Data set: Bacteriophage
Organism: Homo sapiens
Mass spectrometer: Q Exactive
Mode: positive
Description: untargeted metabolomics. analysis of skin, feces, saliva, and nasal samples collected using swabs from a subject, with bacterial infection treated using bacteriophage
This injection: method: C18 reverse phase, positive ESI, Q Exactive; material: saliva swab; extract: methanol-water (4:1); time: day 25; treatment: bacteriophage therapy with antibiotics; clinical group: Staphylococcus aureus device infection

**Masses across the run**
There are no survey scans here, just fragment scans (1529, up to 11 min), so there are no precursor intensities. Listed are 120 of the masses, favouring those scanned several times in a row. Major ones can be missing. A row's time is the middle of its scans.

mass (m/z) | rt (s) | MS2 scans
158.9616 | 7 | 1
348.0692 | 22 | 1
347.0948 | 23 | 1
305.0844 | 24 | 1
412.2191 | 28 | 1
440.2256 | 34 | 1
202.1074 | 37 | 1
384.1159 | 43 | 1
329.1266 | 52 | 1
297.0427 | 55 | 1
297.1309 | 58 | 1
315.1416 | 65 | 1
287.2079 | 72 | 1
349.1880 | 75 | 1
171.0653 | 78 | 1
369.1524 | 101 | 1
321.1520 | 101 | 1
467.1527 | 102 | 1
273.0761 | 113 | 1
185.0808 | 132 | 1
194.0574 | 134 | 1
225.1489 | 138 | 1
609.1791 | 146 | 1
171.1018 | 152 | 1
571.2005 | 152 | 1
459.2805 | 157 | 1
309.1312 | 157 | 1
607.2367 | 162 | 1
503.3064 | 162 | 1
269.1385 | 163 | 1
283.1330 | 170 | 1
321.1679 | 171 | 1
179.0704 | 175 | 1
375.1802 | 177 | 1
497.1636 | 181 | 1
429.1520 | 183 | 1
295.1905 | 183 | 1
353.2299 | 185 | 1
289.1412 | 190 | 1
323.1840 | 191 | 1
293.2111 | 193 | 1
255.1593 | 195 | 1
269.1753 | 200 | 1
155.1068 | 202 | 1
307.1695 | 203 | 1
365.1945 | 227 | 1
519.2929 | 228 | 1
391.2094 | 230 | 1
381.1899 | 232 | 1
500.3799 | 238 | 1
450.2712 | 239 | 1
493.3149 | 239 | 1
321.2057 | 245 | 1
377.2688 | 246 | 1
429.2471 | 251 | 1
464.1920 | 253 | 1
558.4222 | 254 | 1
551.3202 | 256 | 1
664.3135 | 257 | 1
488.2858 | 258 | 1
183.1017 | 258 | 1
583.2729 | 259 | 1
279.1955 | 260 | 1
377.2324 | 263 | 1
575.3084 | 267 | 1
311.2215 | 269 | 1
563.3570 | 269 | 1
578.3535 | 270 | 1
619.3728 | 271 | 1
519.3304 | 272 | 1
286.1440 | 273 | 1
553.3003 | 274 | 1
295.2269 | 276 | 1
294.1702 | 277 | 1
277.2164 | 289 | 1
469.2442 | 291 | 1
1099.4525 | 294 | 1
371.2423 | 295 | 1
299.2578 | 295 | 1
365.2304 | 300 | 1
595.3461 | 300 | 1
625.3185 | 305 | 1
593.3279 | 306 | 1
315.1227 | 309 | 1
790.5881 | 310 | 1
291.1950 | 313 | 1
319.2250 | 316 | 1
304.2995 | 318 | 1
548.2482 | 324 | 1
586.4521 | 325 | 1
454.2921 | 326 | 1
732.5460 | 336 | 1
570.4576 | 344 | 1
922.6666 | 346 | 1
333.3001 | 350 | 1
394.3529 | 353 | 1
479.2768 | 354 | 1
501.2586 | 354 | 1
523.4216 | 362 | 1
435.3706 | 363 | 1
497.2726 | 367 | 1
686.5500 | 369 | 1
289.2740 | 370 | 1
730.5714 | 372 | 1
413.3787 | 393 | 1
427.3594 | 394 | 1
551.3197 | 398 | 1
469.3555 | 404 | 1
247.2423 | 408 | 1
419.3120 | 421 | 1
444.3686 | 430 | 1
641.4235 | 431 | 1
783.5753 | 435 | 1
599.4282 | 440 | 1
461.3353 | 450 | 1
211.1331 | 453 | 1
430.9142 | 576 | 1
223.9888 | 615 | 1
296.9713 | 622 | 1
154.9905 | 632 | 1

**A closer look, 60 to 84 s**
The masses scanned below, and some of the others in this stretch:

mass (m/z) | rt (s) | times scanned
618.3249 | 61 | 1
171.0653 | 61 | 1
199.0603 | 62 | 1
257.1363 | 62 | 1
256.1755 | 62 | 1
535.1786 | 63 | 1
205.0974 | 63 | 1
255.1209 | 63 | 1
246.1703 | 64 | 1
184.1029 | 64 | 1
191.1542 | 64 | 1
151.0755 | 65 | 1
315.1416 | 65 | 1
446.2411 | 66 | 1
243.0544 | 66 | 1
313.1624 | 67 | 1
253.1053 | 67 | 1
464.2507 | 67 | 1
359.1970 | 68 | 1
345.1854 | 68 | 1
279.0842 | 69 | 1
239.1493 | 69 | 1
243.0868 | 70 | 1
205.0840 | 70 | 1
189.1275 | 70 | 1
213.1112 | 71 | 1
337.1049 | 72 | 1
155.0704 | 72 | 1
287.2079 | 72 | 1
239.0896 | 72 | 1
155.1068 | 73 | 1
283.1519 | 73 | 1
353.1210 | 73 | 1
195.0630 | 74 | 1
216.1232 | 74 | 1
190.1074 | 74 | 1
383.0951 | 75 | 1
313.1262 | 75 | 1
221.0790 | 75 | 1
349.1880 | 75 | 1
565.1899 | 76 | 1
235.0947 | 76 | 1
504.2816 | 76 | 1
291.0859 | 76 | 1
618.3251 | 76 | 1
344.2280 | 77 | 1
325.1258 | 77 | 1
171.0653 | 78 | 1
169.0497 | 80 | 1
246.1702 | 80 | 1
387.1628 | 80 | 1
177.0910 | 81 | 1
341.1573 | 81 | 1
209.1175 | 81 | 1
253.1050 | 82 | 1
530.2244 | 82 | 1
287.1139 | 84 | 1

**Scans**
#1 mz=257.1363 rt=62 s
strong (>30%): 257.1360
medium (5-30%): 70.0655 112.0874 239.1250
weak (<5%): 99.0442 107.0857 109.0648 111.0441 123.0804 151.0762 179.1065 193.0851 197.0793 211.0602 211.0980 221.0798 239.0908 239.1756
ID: Formula candidates: C9H17N6O3+ 0.46. Precursor loses H2O to 239.1250. Fragments with one fitting formula: 112.0874 C5H10N3+, 107.0857 C8H11+, 70.0655 C4H8N+.

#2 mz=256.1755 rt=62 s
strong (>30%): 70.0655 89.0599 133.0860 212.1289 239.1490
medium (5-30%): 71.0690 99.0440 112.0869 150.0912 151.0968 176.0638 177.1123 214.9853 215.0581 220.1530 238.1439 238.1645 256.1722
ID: Ion formula probably C10H26NO6+.
Fragment ions: 70.0655 C4H8N+; 89.0599 C4H9O2+; 99.0440 C5H7O2+; 133.0860 C6H13O3+; 151.0968 C6H15O4+ (loss of C4H11NO2); 177.1123 C8H17O4+; 238.1645 C10H24NO5+ (loss of H2O); 239.1490 C10H23O6+ (loss of NH3)

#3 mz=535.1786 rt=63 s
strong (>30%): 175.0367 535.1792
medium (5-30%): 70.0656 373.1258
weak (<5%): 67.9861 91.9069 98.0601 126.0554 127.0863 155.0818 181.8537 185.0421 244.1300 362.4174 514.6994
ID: Precursor loses C6H10O5 to 373.1258. Fragments with one fitting formula: 155.0818 C7H11N2O2+, 126.0554 C6H8NO2+, 98.0601 C5H8NO+, 70.0656 C4H8N+.

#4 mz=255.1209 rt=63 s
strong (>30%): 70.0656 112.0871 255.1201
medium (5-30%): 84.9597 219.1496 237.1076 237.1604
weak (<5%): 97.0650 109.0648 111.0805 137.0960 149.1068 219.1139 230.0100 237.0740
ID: Formula candidates: C9H15N6O3+ 0.24. Fragments with one fitting formula: 137.0960 C9H13O+, 112.0871 C5H10N3+, 70.0656 C4H8N+.

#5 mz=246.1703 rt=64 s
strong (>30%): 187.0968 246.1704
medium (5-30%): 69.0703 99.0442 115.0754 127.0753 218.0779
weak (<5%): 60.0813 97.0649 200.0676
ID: Likely formula C12H24NO4 ([M]+, ion C12H24NO4+). Likely class: Organonitrogen compounds.
Fragment ions: 69.0703 C5H9+ (loss of C7H15NO4); 97.0649 C6H9O+ (loss of C6H15NO3); 99.0442 C5H7O2+ (loss of C7H17NO2); 115.0754 C6H11O2+ (loss of C6H13NO2); 127.0753 C7H11O2+ (loss of C5H13NO2); 187.0968 C9H15O4+ (loss of C3H9N); 246.1704 precursor

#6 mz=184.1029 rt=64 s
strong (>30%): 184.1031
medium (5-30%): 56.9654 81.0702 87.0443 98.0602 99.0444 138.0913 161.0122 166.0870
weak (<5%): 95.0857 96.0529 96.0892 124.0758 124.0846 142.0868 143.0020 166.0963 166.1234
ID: Unassigned.

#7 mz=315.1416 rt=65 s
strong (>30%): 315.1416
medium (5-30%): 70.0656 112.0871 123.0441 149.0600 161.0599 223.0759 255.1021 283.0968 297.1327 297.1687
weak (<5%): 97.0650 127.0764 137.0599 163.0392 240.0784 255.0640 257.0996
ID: Fragments with one fitting formula: 123.0441 C7H7O2+, 112.0871 C5H10N3+, 97.0650 C6H9O+, 70.0656 C4H8N+.

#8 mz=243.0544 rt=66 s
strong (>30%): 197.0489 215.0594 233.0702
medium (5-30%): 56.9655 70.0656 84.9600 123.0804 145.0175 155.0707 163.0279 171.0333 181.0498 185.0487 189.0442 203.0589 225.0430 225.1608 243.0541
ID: Likely metal adduct ion.

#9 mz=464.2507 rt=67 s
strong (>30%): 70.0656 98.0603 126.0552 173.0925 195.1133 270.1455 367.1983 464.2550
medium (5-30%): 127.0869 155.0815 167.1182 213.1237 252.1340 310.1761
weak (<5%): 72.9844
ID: Likely O=C(O)CNC(=O)C1CCCN1C(=O)C1CCCN1C(=O)C1CCCN1C(=O)C1CCCN1 or a close isomer (C22H33N5O6, [M+H]+). Likely class: Polypeptides.
Fragment ions: 70.0656 C4H8N+; 98.0603 C5H8NO+; 126.0552 C6H8NO2+; 127.0869 C6H11N2O+; 155.0815 C7H11N2O2+; 167.1182 C9H15N2O+; 173.0925 C7H13N2O3+; 195.1133 C10H15N2O2+; 213.1237 C10H17N2O3+; 252.1340 C12H18N3O3+; 270.1455 C12H20N3O4+ (loss of C10H14N2O2); 310.1761 C15H24N3O4+ (loss of C7H10N2O2); 367.1983 C17H27N4O5+ (loss of C5H7NO); 464.2550 precursor

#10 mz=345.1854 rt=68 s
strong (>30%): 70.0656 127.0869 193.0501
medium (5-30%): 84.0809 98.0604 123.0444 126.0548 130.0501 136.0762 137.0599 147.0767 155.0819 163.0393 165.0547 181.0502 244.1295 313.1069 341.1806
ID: Fragments with one fitting formula: 155.0819 C7H11N2O2+, 147.0767 C5H11N2O3+, 136.0762 C8H10NO+, 130.0501 C5H8NO3+, 127.0869 C6H11N2O+, 126.0548 C6H8NO2+, 123.0444 C7H7O2+, 98.0604 C5H8NO+, 84.0809 C5H10N+, 70.0656 C4H8N+.

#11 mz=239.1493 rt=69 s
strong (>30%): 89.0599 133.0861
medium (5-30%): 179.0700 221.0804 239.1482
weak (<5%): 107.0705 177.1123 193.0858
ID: [M+H]+ of C10H22O6, probably pentaethylene glycol, OCCOCCOCCOCCOCCO. Likely class: Organooxygen compounds.
Structure candidates for C10H22O6 [M+H]+, most likely first: pentaethylene glycol, OCCOCCOCCOCCOCCO: 88%; something else: 12%
Fragment ions: 89.0599 C4H9O2+ from *CCOCCO; 133.0861 C6H13O3+ from *CCOCCOCCO; 239.1482 precursor

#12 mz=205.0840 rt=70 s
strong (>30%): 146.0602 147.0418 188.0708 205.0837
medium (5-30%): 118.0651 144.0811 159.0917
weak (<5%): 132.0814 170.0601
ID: Ion formula probably C10H14NaO3+. A better scan would help confirm this. Much of the strong signal is not assigned to this ion.

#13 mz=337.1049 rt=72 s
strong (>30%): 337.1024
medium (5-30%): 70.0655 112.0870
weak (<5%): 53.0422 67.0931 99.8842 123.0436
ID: Formula candidates: C16H13N6O3+ 0.14. Fragments with one fitting formula: 112.0870 C5H10N3+, 70.0655 C4H8N+.

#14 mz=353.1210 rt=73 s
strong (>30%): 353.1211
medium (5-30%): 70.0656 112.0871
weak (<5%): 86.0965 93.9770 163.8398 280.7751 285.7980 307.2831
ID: Formula candidates: C13H17N6O6+ 0.11. Fragments with one fitting formula: 112.0871 C5H10N3+, 86.0965 C5H12N+, 70.0656 C4H8N+.

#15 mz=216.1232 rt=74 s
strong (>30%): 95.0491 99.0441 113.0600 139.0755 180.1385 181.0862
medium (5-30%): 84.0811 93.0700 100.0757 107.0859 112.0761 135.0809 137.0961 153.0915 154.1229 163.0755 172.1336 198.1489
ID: Ion formula C10H18NO4+; adduct and structure open.
Fragment ions: 93.0700 C7H9+ (loss of C3H9NO4); 95.0491 C6H7O+ (loss of C4H11NO3); 99.0441 C5H7O2+ (loss of C5H11NO2); 107.0859 C8H11+ (loss of C2H7NO4); 113.0600 C6H9O2+ (loss of C4H9NO2); 135.0809 C9H11O+; 137.0961 C9H13O+ (loss of CH5NO3); 139.0755 C8H11O2+ (loss of C2H7NO2); 153.0915 C9H13O2+ (loss of CH5NO2); 154.1229 C9H16NO+ (loss of CH2O3); 163.0755 C10H11O2+ (loss of 2 H2O + NH3); 172.1336 C9H18NO2+ (loss of CO2); 181.0862 C10H13O3+ (loss of H2O + NH3)

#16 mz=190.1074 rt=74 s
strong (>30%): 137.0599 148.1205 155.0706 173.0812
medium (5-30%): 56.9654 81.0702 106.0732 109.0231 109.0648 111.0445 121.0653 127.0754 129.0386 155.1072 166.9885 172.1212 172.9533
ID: Ion formula C8H16NO4+; adduct and structure open.
Fragment ions: 81.0702 C6H9+ (loss of C2H7NO4); 109.0648 C7H9O+; 111.0445 C6H7O2+; 127.0754 C7H11O2+ (loss of CH5NO2); 137.0599 C8H9O2+ (loss of 2 H2O + NH3); 155.0706 C8H11O3+ (loss of H2O + NH3); 173.0812 C8H13O4+ (loss of NH3)

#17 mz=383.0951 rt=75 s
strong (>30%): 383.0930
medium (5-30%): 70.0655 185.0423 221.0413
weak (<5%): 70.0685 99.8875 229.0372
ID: Precursor loses C6H10O5 to 221.0413. Fragments with one fitting formula: 70.0655 C4H8N+.

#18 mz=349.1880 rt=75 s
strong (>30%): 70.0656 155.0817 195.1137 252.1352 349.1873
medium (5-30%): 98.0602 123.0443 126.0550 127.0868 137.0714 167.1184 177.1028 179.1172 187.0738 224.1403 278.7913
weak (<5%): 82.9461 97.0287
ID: Likely formula C17H24N4O4 ([M+H]+, ion C17H25N4O4+).
Structure candidates, most likely first: O=C1NCC(=O)N2CCCC2C(=O)N2CCCC2C(=O)N2CCCC12 as [M+H]+ (in silico): 14%; O=C(O)C1CCCN1C(=O)CNC(=O)C1CCCN1C(=O)C1CCCN1 as [M+H-H2O]+ (in silico): 4%; something else: 82%
Fragment ions: 70.0656 C4H8N+; 97.0287 C5H5O2+; 98.0602 C5H8NO+; 123.0443 C7H7O2+; 126.0550 C6H8NO2+; 127.0868 C6H11N2O+; 137.0714 C7H9N2O+; 155.0817 C7H11N2O2+ (loss of C10H14N2O2); 167.1184 C9H15N2O+ (loss of C8H10N2O3); 177.1028 C10H13N2O+ (loss of C7H12N2O3); 179.1172 C10H15N2O+ (loss of C7H10N2O3); 195.1137 C10H15N2O2+ (loss of C7H10N2O2); 224.1403 C11H18N3O2+ (loss of C6H7NO2); 252.1352 C12H18N3O3+ (loss of C5H7NO); 349.1873 precursor

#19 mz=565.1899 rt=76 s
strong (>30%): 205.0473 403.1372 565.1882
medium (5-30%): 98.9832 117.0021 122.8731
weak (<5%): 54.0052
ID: Ion formula probably C25H34NaO13+.
Fragment ions: 205.0473 C9H10NaO4+; 403.1372 C19H24NaO8+ (loss of C6H10O5); 565.1882 precursor

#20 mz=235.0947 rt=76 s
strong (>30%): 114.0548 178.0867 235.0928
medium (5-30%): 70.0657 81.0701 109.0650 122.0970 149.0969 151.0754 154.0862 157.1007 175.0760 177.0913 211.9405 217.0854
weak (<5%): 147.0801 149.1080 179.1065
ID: Precursor loses H2O to 217.0854. Fragments with one fitting formula: 154.0862 C8H12NO2+, 149.0969 C10H13O+, 114.0548 C5H8NO2+, 109.0650 C7H9O+, 81.0701 C6H9+, 70.0657 C4H8N+.

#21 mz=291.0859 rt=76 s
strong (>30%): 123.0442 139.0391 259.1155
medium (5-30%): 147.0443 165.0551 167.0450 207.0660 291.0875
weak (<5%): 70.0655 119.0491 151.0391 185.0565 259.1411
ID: [M+H]+ of C15H14O6, probably epicatechin, Oc1cc(O)c2c(c1)OC(c1ccc(O)c(O)c1)C(O)C2. Likely class: Flavonoids.
Structure candidates for C15H14O6 [M+H]+, most likely first: epicatechin, Oc1cc(O)c2c(c1)OC(c1ccc(O)c(O)c1)C(O)C2: 81%; something else: 19%
Fragment ions: 123.0442 C7H7O2+ (loss of C8H8O4); 139.0391 C7H7O3+ (loss of C8H8O3); 147.0443 C9H7O2+ (loss of C6H8O4); 165.0551 C9H9O3+ (loss of C6H6O3); 207.0660 C11H11O4+ (loss of C4H4O2); 291.0875 precursor

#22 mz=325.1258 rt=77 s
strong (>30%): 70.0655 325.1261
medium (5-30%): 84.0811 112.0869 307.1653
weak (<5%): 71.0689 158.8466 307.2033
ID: Formula candidates: C12H17N6O5+ 0.42. Fragments with one fitting formula: 112.0869 C5H10N3+, 84.0811 C5H10N+, 70.0655 C4H8N+.

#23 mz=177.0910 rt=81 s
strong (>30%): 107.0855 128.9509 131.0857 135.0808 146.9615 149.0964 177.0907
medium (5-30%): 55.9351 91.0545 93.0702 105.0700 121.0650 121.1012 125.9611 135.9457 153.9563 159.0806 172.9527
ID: Ion formula C11H13O2+; adduct and structure open.
Fragment ions: 91.0545 C7H7+ (loss of C4H6O2); 93.0702 C7H9+ (loss of C4H4O2); 105.0700 C8H9+ (loss of C3H4O2); 107.0855 C8H11+ (loss of C3H2O2); 121.0650 C8H9O+ (loss of C3H4O); 121.1012 C9H13+ (loss of C2O2); 131.0857 C10H11+ (loss of CH2O2); 135.0808 C9H11O+ (loss of C2H2O); 149.0964 C10H13O+ (loss of CO); 159.0806 C11H11O+ (loss of H2O); 177.0907 precursor

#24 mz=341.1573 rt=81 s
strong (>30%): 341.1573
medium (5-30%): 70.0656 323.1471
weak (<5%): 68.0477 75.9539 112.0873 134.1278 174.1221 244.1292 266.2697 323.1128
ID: Formula candidates: C13H21N6O5+ 0.81. The first would be C13H20N6O5 as [M+H]+. Assuming C13H21N6O5+: fragment formulas: 323.1471 C13H19N6O4+, 244.1292 C10H18N3O4+, 112.0873 C5H10N3+, 70.0656 C4H8N+. Precursor loses H2O to 323.1471.

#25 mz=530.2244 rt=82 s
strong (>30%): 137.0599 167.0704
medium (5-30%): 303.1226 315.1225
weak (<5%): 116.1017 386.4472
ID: Likely formula C24H32O12 ([M+NH4]+, ion C24H36NO12+).
Fragment ions: 137.0599 C8H9O2+; 167.0704 C9H11O3+; 303.1226 C17H19O5+

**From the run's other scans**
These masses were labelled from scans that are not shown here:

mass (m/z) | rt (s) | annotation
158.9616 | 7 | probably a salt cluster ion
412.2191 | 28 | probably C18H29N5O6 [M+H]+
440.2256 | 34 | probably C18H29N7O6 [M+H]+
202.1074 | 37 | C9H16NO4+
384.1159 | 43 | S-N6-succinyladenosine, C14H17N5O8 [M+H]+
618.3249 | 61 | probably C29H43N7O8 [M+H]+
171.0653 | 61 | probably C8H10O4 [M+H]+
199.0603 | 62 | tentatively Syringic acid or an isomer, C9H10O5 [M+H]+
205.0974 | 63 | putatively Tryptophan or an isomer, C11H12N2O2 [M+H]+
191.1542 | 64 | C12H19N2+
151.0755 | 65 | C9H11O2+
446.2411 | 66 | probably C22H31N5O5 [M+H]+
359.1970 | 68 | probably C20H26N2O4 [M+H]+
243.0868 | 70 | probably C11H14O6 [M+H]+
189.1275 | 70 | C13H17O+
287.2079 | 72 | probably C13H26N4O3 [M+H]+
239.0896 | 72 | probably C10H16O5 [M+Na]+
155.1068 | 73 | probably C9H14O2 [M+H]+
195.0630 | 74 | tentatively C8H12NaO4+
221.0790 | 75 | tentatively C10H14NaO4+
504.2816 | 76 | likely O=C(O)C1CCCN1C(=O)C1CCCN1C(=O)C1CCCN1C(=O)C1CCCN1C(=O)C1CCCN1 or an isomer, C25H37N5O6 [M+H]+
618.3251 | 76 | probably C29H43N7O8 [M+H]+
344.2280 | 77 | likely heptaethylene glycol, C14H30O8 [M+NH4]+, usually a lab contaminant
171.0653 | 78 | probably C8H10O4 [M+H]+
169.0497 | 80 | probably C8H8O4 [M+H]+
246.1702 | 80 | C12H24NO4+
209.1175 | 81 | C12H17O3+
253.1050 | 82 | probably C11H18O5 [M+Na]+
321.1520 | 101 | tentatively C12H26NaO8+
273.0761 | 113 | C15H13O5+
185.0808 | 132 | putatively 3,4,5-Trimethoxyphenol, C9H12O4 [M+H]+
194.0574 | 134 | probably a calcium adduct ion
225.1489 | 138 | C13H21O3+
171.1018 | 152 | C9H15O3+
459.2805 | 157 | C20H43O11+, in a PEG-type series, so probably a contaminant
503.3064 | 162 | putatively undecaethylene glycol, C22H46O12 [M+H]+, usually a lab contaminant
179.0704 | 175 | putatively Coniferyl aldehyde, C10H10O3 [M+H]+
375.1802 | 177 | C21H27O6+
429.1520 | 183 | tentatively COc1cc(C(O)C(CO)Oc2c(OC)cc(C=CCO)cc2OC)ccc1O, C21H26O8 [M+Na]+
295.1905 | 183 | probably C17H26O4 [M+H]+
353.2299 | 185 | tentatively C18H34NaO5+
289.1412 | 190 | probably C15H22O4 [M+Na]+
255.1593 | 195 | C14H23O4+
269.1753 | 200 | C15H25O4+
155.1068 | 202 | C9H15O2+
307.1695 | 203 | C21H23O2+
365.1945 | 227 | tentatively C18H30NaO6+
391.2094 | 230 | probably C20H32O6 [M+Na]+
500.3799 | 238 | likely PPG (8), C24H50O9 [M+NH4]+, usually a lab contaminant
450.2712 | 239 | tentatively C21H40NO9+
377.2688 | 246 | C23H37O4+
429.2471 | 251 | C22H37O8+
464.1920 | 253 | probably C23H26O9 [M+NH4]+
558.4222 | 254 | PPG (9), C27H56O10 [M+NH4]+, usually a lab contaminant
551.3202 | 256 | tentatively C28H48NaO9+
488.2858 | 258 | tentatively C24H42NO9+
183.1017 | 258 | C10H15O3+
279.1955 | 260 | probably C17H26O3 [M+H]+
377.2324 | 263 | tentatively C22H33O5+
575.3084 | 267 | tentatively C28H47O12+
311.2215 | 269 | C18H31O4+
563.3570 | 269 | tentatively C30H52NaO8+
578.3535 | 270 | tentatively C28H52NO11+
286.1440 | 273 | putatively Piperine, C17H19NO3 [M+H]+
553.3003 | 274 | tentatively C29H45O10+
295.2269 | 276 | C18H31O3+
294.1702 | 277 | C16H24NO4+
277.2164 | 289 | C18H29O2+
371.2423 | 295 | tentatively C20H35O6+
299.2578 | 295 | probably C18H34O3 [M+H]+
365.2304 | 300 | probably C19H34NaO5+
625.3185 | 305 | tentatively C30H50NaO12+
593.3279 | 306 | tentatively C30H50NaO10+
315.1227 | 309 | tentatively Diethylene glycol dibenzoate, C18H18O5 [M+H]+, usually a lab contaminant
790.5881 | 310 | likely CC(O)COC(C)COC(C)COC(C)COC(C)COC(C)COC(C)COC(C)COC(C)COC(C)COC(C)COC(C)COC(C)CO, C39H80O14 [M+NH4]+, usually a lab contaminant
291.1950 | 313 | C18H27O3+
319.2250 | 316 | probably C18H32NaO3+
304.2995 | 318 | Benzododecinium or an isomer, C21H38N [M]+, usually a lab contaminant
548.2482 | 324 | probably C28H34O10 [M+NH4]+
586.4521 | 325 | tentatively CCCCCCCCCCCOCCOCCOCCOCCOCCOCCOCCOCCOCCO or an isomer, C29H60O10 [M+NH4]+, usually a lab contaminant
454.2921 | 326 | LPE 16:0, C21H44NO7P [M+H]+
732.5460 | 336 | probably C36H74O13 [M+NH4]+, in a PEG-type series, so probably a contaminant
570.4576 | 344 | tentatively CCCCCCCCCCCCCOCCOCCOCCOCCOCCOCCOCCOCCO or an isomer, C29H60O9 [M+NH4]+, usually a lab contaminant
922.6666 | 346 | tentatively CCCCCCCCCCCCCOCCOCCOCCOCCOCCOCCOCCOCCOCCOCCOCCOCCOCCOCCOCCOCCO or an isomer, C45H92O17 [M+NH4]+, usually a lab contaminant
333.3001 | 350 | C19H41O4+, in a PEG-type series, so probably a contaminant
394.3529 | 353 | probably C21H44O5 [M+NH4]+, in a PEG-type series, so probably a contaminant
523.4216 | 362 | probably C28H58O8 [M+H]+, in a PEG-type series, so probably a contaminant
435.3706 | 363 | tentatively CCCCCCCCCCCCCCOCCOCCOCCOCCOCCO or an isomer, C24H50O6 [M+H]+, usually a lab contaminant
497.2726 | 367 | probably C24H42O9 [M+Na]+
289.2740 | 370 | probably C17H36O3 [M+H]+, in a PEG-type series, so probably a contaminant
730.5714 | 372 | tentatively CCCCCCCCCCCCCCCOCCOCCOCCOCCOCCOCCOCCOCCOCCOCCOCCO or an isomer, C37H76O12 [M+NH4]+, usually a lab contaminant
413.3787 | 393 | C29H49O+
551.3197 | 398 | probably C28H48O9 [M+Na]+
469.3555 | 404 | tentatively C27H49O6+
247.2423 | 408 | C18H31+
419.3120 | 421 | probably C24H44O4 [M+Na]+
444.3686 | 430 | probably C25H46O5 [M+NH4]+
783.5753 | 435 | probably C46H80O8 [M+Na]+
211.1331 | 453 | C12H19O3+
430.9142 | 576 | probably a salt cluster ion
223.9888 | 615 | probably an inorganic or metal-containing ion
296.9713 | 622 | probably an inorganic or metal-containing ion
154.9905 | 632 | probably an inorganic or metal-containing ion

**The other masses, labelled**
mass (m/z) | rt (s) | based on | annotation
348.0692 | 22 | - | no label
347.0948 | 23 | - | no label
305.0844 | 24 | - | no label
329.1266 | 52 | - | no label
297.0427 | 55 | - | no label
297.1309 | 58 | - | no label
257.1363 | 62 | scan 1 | no label
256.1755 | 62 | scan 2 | tentatively C10H26NO6+
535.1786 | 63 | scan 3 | no label
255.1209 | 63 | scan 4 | no label
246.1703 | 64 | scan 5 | probably C12H24NO4 [M]+
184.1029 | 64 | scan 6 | no label
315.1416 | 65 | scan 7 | no label
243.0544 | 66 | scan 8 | probably a metal adduct ion
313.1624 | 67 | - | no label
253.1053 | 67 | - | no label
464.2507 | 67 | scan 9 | likely O=C(O)CNC(=O)C1CCCN1C(=O)C1CCCN1C(=O)C1CCCN1C(=O)C1CCCN1 or an isomer, C22H33N5O6 [M+H]+
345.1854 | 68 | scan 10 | no label
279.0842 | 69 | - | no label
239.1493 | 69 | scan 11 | likely pentaethylene glycol, C10H22O6 [M+H]+, usually a lab contaminant
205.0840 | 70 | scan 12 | tentatively C10H14NaO3+ (the spectrum may be mixed)
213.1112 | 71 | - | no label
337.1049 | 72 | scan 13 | no label
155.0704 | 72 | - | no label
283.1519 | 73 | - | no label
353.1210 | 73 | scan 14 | no label
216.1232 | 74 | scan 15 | C10H18NO4+
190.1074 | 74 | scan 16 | C8H16NO4+
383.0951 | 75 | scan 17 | no label
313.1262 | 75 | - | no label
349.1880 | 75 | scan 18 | probably C17H24N4O4 [M+H]+
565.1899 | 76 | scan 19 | tentatively C25H34NaO13+
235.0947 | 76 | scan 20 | no label
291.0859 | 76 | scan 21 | likely epicatechin, C15H14O6 [M+H]+
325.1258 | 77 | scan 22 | no label
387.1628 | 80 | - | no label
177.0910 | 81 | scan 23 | C11H13O2+
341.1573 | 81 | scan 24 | no label
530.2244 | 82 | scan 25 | probably C24H32O12 [M+NH4]+
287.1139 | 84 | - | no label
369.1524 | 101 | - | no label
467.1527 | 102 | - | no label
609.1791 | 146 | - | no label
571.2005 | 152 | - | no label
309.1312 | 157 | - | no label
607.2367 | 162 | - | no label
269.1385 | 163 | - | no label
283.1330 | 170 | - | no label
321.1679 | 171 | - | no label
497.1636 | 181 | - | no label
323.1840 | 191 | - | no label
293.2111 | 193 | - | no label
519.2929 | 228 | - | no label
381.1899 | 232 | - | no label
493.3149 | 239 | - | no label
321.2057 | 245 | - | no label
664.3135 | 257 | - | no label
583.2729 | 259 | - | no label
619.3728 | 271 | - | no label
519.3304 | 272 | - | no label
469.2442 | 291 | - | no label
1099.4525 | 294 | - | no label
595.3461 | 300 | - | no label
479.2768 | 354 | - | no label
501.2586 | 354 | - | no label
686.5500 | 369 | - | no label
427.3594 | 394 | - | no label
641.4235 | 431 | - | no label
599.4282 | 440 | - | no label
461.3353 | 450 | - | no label